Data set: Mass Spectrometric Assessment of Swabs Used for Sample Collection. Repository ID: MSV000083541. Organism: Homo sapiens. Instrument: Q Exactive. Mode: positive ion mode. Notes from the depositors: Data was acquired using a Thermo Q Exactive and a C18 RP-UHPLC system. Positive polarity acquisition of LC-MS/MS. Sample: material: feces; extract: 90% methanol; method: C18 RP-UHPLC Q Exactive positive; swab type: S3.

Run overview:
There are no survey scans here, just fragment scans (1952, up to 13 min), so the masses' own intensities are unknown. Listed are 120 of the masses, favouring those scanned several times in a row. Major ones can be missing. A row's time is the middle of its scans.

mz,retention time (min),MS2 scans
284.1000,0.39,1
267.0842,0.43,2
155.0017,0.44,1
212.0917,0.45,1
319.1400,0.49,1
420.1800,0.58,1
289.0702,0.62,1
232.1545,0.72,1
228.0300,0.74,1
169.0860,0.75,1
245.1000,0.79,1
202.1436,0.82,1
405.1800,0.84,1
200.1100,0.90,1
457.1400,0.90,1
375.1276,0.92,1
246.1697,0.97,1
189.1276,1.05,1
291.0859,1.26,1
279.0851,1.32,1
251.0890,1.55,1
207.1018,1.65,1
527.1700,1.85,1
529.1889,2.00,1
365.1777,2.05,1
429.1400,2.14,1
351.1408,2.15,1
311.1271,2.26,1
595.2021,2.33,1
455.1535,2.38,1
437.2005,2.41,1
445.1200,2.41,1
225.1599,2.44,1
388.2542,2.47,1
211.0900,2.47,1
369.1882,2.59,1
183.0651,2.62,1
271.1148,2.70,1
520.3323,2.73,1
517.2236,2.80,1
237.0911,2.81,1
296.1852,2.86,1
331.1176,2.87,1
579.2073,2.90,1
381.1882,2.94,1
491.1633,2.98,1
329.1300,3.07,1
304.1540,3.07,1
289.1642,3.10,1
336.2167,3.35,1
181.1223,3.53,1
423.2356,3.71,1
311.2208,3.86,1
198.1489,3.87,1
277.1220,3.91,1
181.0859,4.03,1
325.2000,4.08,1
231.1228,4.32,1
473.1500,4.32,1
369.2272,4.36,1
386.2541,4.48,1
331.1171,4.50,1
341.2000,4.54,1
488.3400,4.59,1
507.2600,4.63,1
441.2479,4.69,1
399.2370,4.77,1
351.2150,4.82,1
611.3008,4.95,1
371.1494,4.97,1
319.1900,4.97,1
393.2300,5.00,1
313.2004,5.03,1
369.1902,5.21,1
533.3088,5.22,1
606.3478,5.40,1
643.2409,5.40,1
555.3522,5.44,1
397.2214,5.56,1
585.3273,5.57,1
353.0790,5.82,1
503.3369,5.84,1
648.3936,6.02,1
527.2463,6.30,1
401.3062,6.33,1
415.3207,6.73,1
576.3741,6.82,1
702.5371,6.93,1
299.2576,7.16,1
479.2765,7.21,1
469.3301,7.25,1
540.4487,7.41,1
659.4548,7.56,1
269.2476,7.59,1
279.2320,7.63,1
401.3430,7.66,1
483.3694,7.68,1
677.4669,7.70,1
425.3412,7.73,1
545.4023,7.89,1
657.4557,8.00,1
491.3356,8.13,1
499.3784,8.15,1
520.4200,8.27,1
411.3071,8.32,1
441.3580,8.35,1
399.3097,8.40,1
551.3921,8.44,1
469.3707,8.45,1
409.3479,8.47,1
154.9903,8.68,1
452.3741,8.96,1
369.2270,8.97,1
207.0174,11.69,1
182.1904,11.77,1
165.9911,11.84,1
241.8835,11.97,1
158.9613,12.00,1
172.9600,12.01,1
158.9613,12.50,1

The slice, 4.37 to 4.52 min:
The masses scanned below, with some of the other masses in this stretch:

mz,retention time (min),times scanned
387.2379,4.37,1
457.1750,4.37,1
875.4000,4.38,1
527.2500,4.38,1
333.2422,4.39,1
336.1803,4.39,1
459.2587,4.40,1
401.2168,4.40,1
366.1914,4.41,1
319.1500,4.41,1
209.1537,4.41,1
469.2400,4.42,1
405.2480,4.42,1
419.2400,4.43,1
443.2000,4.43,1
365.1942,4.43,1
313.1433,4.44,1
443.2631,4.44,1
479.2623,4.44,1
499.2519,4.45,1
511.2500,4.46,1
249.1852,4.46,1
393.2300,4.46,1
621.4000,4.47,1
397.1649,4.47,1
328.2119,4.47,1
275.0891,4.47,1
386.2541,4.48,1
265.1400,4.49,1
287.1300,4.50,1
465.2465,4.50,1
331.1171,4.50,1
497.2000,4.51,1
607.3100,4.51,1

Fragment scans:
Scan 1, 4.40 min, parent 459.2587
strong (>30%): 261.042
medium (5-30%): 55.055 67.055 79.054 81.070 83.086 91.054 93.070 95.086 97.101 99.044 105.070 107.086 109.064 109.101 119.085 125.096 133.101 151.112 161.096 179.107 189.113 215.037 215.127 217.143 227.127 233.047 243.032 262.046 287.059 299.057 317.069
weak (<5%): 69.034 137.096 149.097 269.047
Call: Ion formula probably C23H39O9+. A better scan would help confirm this. Estimated probability 0.81.
Fragment ions: 55.055: C4H7+; 67.055: C5H7+; 69.034: C4H5O+; 79.054: C6H7+; 81.070: C6H9+; 83.086: C6H11+; 91.054: C7H7+; 93.070: C7H9+; 95.086: C7H11+; 97.101: C7H13+; 99.044: C5H7O2+; 105.070: C8H9+; 107.086: C8H11+; 109.064: C7H9O+; 109.101: C8H13+; 119.085: C9H11+; 137.096: C9H13O+; 149.097: C10H13O+; 151.112: C10H15O+; 161.096: C11H13O+; 179.107: C11H15O2+; 189.113: C9H17O4+; 215.127: C11H19O4+; 217.143: C11H21O4+; 227.127: C12H19O4+

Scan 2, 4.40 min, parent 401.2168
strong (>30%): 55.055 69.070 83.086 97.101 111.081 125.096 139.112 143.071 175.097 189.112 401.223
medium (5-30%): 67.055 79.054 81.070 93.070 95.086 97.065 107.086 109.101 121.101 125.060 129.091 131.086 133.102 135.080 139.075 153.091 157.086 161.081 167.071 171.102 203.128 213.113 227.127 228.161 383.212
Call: Ion formula probably C20H33O8+. Estimated probability 0.70.
Fragment ions: 55.055: C4H7+; 67.055: C5H7+; 69.070: C5H9+; 79.054: C6H7+; 81.070: C6H9+; 83.086: C6H11+; 93.070: C7H9+; 95.086: C7H11+; 97.065: C6H9O+; 97.101: C7H13+; 107.086: C8H11+; 109.101: C8H13+; 111.081: C7H11O+; 125.060: C7H9O2+; 129.091: C7H13O2+; 131.086: C10H11+; 135.080: C9H11O+; 139.075: C8H11O2+; 139.112: C9H15O+; 143.071: C7H11O3+; 153.091: C9H13O2+; 157.086: C8H13O3+; 161.081: C7H13O4+; 167.071: C9H11O3+; 171.102: C9H15O3+; 175.097: C8H15O4+; 189.112: C9H17O4+; 203.128: C10H19O4+ (C10H14O4 lost); 213.113: C11H17O4+ (C9H16O4 lost); 227.127: C12H19O4+ (C8H14O4 lost)

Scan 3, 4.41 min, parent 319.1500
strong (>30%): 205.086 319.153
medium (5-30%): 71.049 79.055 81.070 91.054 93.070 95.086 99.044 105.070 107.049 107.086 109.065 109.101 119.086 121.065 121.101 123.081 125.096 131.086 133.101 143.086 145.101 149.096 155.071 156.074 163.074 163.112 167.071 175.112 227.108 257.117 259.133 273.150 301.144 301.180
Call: Small ions: 167.071 C9H11O3+, 163.112 C11H15O+, 155.071 C8H11O3+, 149.096 C10H13O+, 145.101 C11H13+, 143.086 C11H11+, 131.086 C10H11+, 123.081 C8H11O+, 121.065 C8H9O+, 119.086 C9H11+, 109.101 C8H13+, 109.065 C7H9O+, 107.086 C8H11+, 107.049 C7H7O+, 105.070 C8H9+, 99.044 C5H7O2+, 95.086 C7H11+, 93.070 C7H9+, 91.054 C7H7+, 81.070 C6H9+, 79.055 C6H7+, 71.049 C4H7O+. Formula candidates: C13H23N2O7+, score 0.19. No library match.

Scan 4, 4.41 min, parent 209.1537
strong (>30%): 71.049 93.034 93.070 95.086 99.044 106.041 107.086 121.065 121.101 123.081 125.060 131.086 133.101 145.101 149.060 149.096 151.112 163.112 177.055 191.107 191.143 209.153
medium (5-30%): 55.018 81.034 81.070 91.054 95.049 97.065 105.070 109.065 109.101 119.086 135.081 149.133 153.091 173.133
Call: Ion formula C13H21O2+; adduct and structure open. Estimated probability 1.00.
Fragment ions: 55.018: C3H3O+ (C10H18O lost); 71.049: C4H7O+ (C9H14O lost); 81.034: C5H5O+ (C8H16O lost); 81.070: C6H9+ (C7H12O2 lost); 91.054: C7H7+ (C6H14O2 lost); 93.034: C6H5O+ (C7H16O lost); 93.070: C7H9+ (C6H12O2 lost); 95.049: C6H7O+ (C7H14O lost); 95.086: C7H11+ (C6H10O2 lost); 97.065: C6H9O+ (C7H12O lost); 99.044: C5H7O2+ (C8H14 lost); 105.070: C8H9+ (C5H12O2 lost); 106.041: C7H6O+•; 107.086: C8H11+ (C5H10O2 lost); 109.065: C7H9O+ (C6H12O lost); 109.101: C8H13+ (C5H8O2 lost); 119.086: C9H11+ (C4H10O2 lost); 121.065: C8H9O+ (C5H12O lost); 123.081: C8H11O+ (C5H10O lost); 125.060: C7H9O2+ (C6H12 lost); 131.086: C10H11+; 135.081: C9H11O+ (C4H10O lost); 145.101: C11H13+; 149.096: C10H13O+ (C3H8O lost); 149.133: C11H17+ (C2H4O2 lost); 151.112: C10H15O+ (C3H6O lost); 153.091: C9H13O2+ (C4H8 lost); 163.112: C11H15O+ (C2H6O lost); 173.133: C13H17+ (2 H2O lost); 191.143: C13H19O+ (H2O lost); 209.153: C13H21O2+ precursor

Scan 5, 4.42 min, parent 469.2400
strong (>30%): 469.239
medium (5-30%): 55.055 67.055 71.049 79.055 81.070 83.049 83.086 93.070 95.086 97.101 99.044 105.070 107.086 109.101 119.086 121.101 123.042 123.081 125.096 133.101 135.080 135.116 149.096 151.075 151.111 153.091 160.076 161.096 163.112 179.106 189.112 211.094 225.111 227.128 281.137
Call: Small ions: 163.112 C11H15O+, 135.116 C10H15+, 123.081 C8H11O+, 119.086 C9H11+, 109.101 C8H13+, 107.086 C8H11+, 105.070 C8H9+, 97.101 C7H13+, 95.086 C7H11+, 93.070 C7H9+, 83.086 C6H11+, 83.049 C5H7O+, 81.070 C6H9+, 79.055 C6H7+, 71.049 C4H7O+, 67.055 C5H7+, 55.055 C4H7+. Formula: undetermined. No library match.

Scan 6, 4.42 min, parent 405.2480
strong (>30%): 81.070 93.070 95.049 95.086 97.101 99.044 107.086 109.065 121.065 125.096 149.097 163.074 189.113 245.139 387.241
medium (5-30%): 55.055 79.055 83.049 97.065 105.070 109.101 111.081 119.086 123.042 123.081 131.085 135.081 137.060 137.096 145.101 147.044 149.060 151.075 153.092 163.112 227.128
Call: Ion formula probably C20H37O8+.
Fragment ions: 55.055: C4H7+; 79.055: C6H7+; 81.070: C6H9+; 83.049: C5H7O+; 93.070: C7H9+; 95.049: C6H7O+; 95.086: C7H11+; 97.065: C6H9O+; 97.101: C7H13+; 99.044: C5H7O2+; 105.070: C8H9+; 107.086: C8H11+; 109.065: C7H9O+; 109.101: C8H13+; 111.081: C7H11O+; 119.086: C9H11+; 121.065: C8H9O+; 123.081: C8H11O+; 131.085: C10H11+; 135.081: C9H11O+; 137.060: C8H9O2+; 137.096: C9H13O+; 145.101: C11H13+; 147.044: C9H7O2+; 149.060: C9H9O2+; 149.097: C10H13O+; 151.075: C9H11O2+; 153.092: C9H13O2+; 163.112: C11H15O+; 189.113: C9H17O4+; 227.128: C12H19O4+ (C8H18O4 lost); 245.139: C12H21O5+ (C8H16O3 lost)

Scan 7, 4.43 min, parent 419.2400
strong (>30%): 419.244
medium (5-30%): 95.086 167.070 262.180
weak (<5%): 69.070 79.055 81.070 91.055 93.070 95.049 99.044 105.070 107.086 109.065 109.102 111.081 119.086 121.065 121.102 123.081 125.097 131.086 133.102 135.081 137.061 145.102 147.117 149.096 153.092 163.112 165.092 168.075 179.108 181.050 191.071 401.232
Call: Small ions: 165.092 C10H13O2+, 163.112 C11H15O+, 153.092 C9H13O2+, 149.096 C10H13O+, 147.117 C11H15+, 145.102 C11H13+, 135.081 C9H11O+, 131.086 C10H11+, 123.081 C8H11O+, 121.065 C8H9O+, 119.086 C9H11+, 111.081 C7H11O+, 109.102 C8H13+, 109.065 C7H9O+, 107.086 C8H11+, 105.070 C8H9+, 99.044 C5H7O2+, 95.086 C7H11+, 95.049 C6H7O+, 93.070 C7H9+, 91.055 C7H7+, 81.070 C6H9+, 79.055 C6H7+, 69.070 C5H9+. Formula candidates: C19H35N2O8+, score 0.26. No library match.

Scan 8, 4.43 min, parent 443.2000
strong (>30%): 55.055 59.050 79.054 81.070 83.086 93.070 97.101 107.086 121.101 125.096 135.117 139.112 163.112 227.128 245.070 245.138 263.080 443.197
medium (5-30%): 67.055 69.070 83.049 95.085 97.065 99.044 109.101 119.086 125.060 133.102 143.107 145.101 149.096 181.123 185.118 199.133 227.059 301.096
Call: Small ions: 163.112 C11H15O+, 149.096 C10H13O+, 145.101 C11H13+, 143.107 C8H15O2+, 139.112 C9H15O+, 135.117 C10H15+, 125.060 C7H9O2+, 119.086 C9H11+, 109.101 C8H13+, 107.086 C8H11+, 99.044 C5H7O2+, 97.101 C7H13+, 97.065 C6H9O+, 95.085 C7H11+, 93.070 C7H9+, 83.086 C6H11+, 83.049 C5H7O+, 81.070 C6H9+, 79.054 C6H7+, 69.070 C5H9+, 67.055 C5H7+, 59.050 C3H7O+, 55.055 C4H7+. Formula: undetermined. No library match.

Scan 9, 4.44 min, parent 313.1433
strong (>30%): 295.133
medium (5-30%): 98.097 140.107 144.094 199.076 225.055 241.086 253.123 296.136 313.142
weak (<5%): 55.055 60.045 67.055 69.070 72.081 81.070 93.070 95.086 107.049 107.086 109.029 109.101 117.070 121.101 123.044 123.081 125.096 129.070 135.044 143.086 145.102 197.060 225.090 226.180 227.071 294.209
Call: Ion C19H21O4+, likely [M+H]+ of C19H20O4; structure open. Estimated probability 0.84.
Fragment ions: 81.070: C6H9+; 129.070: C10H9+ (C9H12O4 lost); 199.076: C13H11O2+ (C6H10O2 lost); 225.055: C14H9O3+ (C5H12O lost); 227.071: C14H11O3+ (C5H10O lost); 241.086: C15H13O3+ (C4H8O lost); 253.123: C17H17O2+ (C2H4O2 lost); 295.133: C19H19O3+ (H2O lost); 313.142: C19H21O4+ precursor

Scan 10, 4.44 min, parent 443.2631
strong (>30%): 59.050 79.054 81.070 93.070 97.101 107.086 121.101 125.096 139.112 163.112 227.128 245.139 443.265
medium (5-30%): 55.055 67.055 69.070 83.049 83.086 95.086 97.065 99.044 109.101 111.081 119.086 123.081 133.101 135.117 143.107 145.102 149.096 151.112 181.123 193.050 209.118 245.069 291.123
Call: Small ions: 163.112 C11H15O+, 151.112 C10H15O+, 149.096 C10H13O+, 145.102 C11H13+, 143.107 C8H15O2+, 139.112 C9H15O+, 135.117 C10H15+, 123.081 C8H11O+, 119.086 C9H11+, 111.081 C7H11O+, 109.101 C8H13+, 107.086 C8H11+, 99.044 C5H7O2+, 97.101 C7H13+, 97.065 C6H9O+, 95.086 C7H11+, 93.070 C7H9+, 83.086 C6H11+, 83.049 C5H7O+, 81.070 C6H9+, 79.054 C6H7+, 69.070 C5H9+, 67.055 C5H7+, 59.050 C3H7O+, 55.055 C4H7+. Formula: undetermined. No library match.

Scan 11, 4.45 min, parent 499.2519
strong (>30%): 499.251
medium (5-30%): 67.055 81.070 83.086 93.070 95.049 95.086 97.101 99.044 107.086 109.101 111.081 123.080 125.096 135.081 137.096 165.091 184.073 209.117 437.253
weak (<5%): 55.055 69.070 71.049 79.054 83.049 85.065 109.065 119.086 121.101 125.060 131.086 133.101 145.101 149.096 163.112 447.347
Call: Small ions: 163.112 C11H15O+, 149.096 C10H13O+, 145.101 C11H13+, 137.096 C9H13O+, 135.081 C9H11O+, 131.086 C10H11+, 125.060 C7H9O2+, 123.080 C8H11O+, 119.086 C9H11+, 111.081 C7H11O+, 109.101 C8H13+, 109.065 C7H9O+, 107.086 C8H11+, 99.044 C5H7O2+, 97.101 C7H13+, 95.086 C7H11+, 95.049 C6H7O+, 93.070 C7H9+, 85.065 C5H9O+, 83.086 C6H11+, 83.049 C5H7O+, 81.070 C6H9+, 79.054 C6H7+, 71.049 C4H7O+, 69.070 C5H9+, 67.055 C5H7+, 55.055 C4H7+. Formula candidates: C25H39O10+, score 0.26. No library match.

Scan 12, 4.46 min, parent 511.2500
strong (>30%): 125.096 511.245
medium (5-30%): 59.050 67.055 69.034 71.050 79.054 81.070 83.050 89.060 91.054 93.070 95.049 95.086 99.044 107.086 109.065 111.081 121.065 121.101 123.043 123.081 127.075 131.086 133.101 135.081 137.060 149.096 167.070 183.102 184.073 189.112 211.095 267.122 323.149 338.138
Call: Small ions: 149.096 C10H13O+, 135.081 C9H11O+, 131.086 C10H11+, 123.081 C8H11O+, 121.065 C8H9O+, 111.081 C7H11O+, 109.065 C7H9O+, 107.086 C8H11+, 99.044 C5H7O2+, 95.086 C7H11+, 95.049 C6H7O+, 93.070 C7H9+, 91.054 C7H7+, 89.060 C4H9O2+, 83.050 C5H7O+, 81.070 C6H9+, 79.054 C6H7+, 71.050 C4H7O+, 69.034 C4H5O+, 67.055 C5H7+, 59.050 C3H7O+. Formula candidates: C24H40NaO10+, score 0.17. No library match.

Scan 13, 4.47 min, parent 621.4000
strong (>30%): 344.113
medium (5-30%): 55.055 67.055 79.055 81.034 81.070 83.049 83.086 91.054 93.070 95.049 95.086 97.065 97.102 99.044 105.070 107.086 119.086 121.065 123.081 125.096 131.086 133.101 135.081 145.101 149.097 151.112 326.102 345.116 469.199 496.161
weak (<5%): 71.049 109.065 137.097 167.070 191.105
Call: Small ions: 151.112 C10H15O+, 149.097 C10H13O+, 145.101 C11H13+, 135.081 C9H11O+, 131.086 C10H11+, 123.081 C8H11O+, 121.065 C8H9O+, 119.086 C9H11+, 107.086 C8H11+, 105.070 C8H9+, 99.044 C5H7O2+, 97.102 C7H13+, 97.065 C6H9O+, 95.086 C7H11+, 95.049 C6H7O+, 93.070 C7H9+, 91.054 C7H7+, 83.086 C6H11+, 83.049 C5H7O+, 81.070 C6H9+, 81.034 C5H5O+, 79.055 C6H7+, 67.055 C5H7+, 55.055 C4H7+. Formula: undetermined. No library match.

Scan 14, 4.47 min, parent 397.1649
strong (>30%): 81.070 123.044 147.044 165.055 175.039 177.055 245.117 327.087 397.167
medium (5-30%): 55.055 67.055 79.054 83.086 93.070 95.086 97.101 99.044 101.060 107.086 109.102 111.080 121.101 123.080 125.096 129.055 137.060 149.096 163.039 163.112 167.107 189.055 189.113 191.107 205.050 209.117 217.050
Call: Ion formula probably C23H25O6+. Estimated probability 0.68.
Fragment ions: 55.055: C4H7+; 67.055: C5H7+; 79.054: C6H7+; 81.070: C6H9+; 83.086: C6H11+; 93.070: C7H9+; 95.086: C7H11+; 97.101: C7H13+; 99.044: C5H7O2+; 101.060: C5H9O2+; 107.086: C8H11+; 109.102: C8H13+; 111.080: C7H11O+; 123.044: C7H7O2+; 123.080: C8H11O+; 129.055: C6H9O3+; 137.060: C8H9O2+; 147.044: C9H7O2+; 149.096: C10H13O+; 163.039: C9H7O3+; 163.112: C11H15O+; 165.055: C9H9O3+; 167.107: C10H15O2+; 175.039: C10H7O3+; 177.055: C10H9O3+; 189.055: C11H9O3+; 189.113: C9H17O4+; 191.107: C12H15O2+; 205.050: C11H9O4+ (C12H16O2 lost); 209.117: C12H17O3+ (C11H8O3 lost); 217.050: C12H9O4+ (C11H16O2 lost); 245.117: C15H17O3+ (C8H8O3 lost); 327.087: C18H15O6+ (C5H10 lost); 397.167: C23H25O6+ precursor

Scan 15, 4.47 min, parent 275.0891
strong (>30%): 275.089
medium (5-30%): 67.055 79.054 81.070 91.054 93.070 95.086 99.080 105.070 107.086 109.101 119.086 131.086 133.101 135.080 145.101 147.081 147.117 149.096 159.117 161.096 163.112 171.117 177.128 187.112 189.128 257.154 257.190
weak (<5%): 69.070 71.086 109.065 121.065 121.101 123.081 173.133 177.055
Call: Ion C13H16NaO5+, likely [M+Na]+ of C13H16O5; structure open. Estimated probability 0.86.
Fragment ions: 67.055: C5H7+; 69.070: C5H9+; 71.086: C5H11+; 79.054: C6H7+ (C7H9NaO5 lost); 81.070: C6H9+ (C7H7NaO5 lost); 91.054: C7H7+ (C6H9NaO5 lost); 93.070: C7H9+ (C6H7NaO5 lost); 95.086: C7H11+ (C6H5NaO5 lost); 99.080: C6H11O+ (C7H5NaO4 lost); 105.070: C8H9+ (C5H7NaO5 lost); 107.086: C8H11+ (C5H5NaO5 lost); 109.065: C7H9O+ (C6H7NaO4 lost); 109.101: C8H13+ (C5H3NaO5 lost); 119.086: C9H11+ (C4H5NaO5 lost); 121.065: C8H9O+ (C5H7NaO4 lost); 123.081: C8H11O+ (C5H5NaO4 lost); 131.086: C10H11+ (C3H5NaO5 lost); 135.080: C9H11O+ (C4H5NaO4 lost); 145.101: C11H13+ (C2H3NaO5 lost); 147.081: C10H11O+ (C3H5NaO4 lost); 147.117: C11H15+ (C2HNaO5 lost); 149.096: C10H13O+ (C3H3NaO4 lost); 161.096: C11H13O+ (C2H3NaO4 lost); 163.112: C11H15O+ (C2HNaO4 lost); 177.055: C10H9O3+ (C3H7NaO2 lost); 275.089: C13H16NaO5+ precursor

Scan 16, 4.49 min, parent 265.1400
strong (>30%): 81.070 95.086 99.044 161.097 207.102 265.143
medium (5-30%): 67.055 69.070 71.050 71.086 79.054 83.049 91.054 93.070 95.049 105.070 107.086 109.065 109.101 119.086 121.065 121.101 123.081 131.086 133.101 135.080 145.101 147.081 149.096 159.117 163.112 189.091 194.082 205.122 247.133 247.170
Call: Small ions: 123.081 C8H11O+, 109.101 C8H13+, 109.065 C7H9O+, 107.086 C8H11+, 99.044 C5H7O2+, 95.086 C7H11+, 95.049 C6H7O+, 93.070 C7H9+, 83.049 C5H7O+, 81.070 C6H9+, 79.054 C6H7+, 71.086 C5H11+, 71.050 C4H7O+, 69.070 C5H9+, 67.055 C5H7+. Formula: undetermined. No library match.

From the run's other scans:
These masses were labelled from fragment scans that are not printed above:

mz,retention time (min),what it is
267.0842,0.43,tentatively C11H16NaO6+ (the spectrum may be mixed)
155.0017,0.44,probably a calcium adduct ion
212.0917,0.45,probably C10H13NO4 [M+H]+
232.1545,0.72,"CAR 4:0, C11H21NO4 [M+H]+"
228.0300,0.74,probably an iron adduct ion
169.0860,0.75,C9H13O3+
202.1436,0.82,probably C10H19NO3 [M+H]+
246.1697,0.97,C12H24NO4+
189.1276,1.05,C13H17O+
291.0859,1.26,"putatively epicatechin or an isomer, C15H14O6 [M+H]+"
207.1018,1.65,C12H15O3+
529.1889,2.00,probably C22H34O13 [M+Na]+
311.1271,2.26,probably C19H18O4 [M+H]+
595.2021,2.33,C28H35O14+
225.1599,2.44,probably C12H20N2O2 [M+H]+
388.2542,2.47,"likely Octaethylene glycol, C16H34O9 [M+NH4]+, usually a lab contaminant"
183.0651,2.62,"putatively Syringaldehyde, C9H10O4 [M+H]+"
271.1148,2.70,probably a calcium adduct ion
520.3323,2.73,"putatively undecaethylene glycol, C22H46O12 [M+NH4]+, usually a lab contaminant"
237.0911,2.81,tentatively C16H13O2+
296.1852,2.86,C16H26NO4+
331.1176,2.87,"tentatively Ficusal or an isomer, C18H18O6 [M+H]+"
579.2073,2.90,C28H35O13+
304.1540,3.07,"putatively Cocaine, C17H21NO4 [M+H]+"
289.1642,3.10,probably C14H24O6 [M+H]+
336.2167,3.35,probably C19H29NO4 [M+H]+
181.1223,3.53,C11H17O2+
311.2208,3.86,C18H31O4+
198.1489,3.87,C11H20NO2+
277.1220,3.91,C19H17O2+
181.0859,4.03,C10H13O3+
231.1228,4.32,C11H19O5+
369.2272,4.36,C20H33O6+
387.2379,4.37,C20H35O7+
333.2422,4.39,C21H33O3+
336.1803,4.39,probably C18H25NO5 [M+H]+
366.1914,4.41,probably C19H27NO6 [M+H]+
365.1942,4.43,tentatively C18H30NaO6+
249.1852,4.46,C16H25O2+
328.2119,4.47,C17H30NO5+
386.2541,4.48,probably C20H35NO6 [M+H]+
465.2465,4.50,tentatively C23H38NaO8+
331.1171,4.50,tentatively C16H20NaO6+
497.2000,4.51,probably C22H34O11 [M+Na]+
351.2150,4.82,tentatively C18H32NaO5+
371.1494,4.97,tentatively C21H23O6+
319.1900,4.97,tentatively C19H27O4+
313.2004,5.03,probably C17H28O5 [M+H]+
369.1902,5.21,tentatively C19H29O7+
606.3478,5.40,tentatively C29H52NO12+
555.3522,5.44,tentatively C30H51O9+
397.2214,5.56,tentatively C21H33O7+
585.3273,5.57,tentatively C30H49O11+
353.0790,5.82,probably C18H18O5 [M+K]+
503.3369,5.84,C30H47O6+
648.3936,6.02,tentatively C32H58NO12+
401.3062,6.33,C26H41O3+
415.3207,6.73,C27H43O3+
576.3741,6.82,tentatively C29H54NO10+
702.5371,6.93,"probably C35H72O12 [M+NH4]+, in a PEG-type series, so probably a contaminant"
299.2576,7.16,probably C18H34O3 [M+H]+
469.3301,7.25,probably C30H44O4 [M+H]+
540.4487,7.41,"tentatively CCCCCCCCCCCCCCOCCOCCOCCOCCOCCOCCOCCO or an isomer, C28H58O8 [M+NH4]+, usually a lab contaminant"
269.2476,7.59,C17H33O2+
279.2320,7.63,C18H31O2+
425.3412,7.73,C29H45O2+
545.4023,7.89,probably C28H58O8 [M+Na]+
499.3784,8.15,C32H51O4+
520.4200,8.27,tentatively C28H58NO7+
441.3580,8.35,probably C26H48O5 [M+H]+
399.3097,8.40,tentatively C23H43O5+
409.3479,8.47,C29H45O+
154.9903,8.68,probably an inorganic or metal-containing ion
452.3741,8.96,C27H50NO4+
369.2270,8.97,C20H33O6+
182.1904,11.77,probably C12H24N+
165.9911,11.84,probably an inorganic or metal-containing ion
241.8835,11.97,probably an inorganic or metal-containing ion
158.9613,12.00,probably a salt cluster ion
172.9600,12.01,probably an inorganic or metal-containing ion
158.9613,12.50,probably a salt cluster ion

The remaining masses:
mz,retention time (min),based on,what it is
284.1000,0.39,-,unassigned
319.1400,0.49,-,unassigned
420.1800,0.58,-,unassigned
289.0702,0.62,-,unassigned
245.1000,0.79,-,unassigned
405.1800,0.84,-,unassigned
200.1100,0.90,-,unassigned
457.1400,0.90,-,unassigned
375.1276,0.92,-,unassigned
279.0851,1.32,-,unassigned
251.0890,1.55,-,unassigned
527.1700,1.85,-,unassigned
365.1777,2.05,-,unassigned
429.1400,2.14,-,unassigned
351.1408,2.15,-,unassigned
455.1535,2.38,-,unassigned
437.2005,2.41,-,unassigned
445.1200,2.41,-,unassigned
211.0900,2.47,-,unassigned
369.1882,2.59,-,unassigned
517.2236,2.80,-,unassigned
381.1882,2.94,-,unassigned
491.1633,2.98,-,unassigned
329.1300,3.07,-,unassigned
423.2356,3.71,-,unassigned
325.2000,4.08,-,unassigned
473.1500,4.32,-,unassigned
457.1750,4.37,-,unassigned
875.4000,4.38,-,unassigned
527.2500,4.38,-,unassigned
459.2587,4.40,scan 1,tentatively C23H39O9+
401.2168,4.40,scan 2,tentatively C20H33O8+
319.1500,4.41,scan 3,unassigned
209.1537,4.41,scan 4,C13H21O2+
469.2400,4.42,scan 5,unassigned
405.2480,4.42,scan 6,tentatively C20H37O8+
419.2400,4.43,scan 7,unassigned
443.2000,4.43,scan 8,unassigned
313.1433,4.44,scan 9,probably C19H20O4 [M+H]+
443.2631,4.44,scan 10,unassigned
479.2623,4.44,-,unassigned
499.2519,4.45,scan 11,unassigned
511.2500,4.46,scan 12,unassigned
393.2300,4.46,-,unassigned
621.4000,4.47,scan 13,unassigned
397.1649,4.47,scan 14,tentatively C23H25O6+
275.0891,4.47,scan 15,probably C13H16O5 [M+Na]+
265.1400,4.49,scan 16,unassigned
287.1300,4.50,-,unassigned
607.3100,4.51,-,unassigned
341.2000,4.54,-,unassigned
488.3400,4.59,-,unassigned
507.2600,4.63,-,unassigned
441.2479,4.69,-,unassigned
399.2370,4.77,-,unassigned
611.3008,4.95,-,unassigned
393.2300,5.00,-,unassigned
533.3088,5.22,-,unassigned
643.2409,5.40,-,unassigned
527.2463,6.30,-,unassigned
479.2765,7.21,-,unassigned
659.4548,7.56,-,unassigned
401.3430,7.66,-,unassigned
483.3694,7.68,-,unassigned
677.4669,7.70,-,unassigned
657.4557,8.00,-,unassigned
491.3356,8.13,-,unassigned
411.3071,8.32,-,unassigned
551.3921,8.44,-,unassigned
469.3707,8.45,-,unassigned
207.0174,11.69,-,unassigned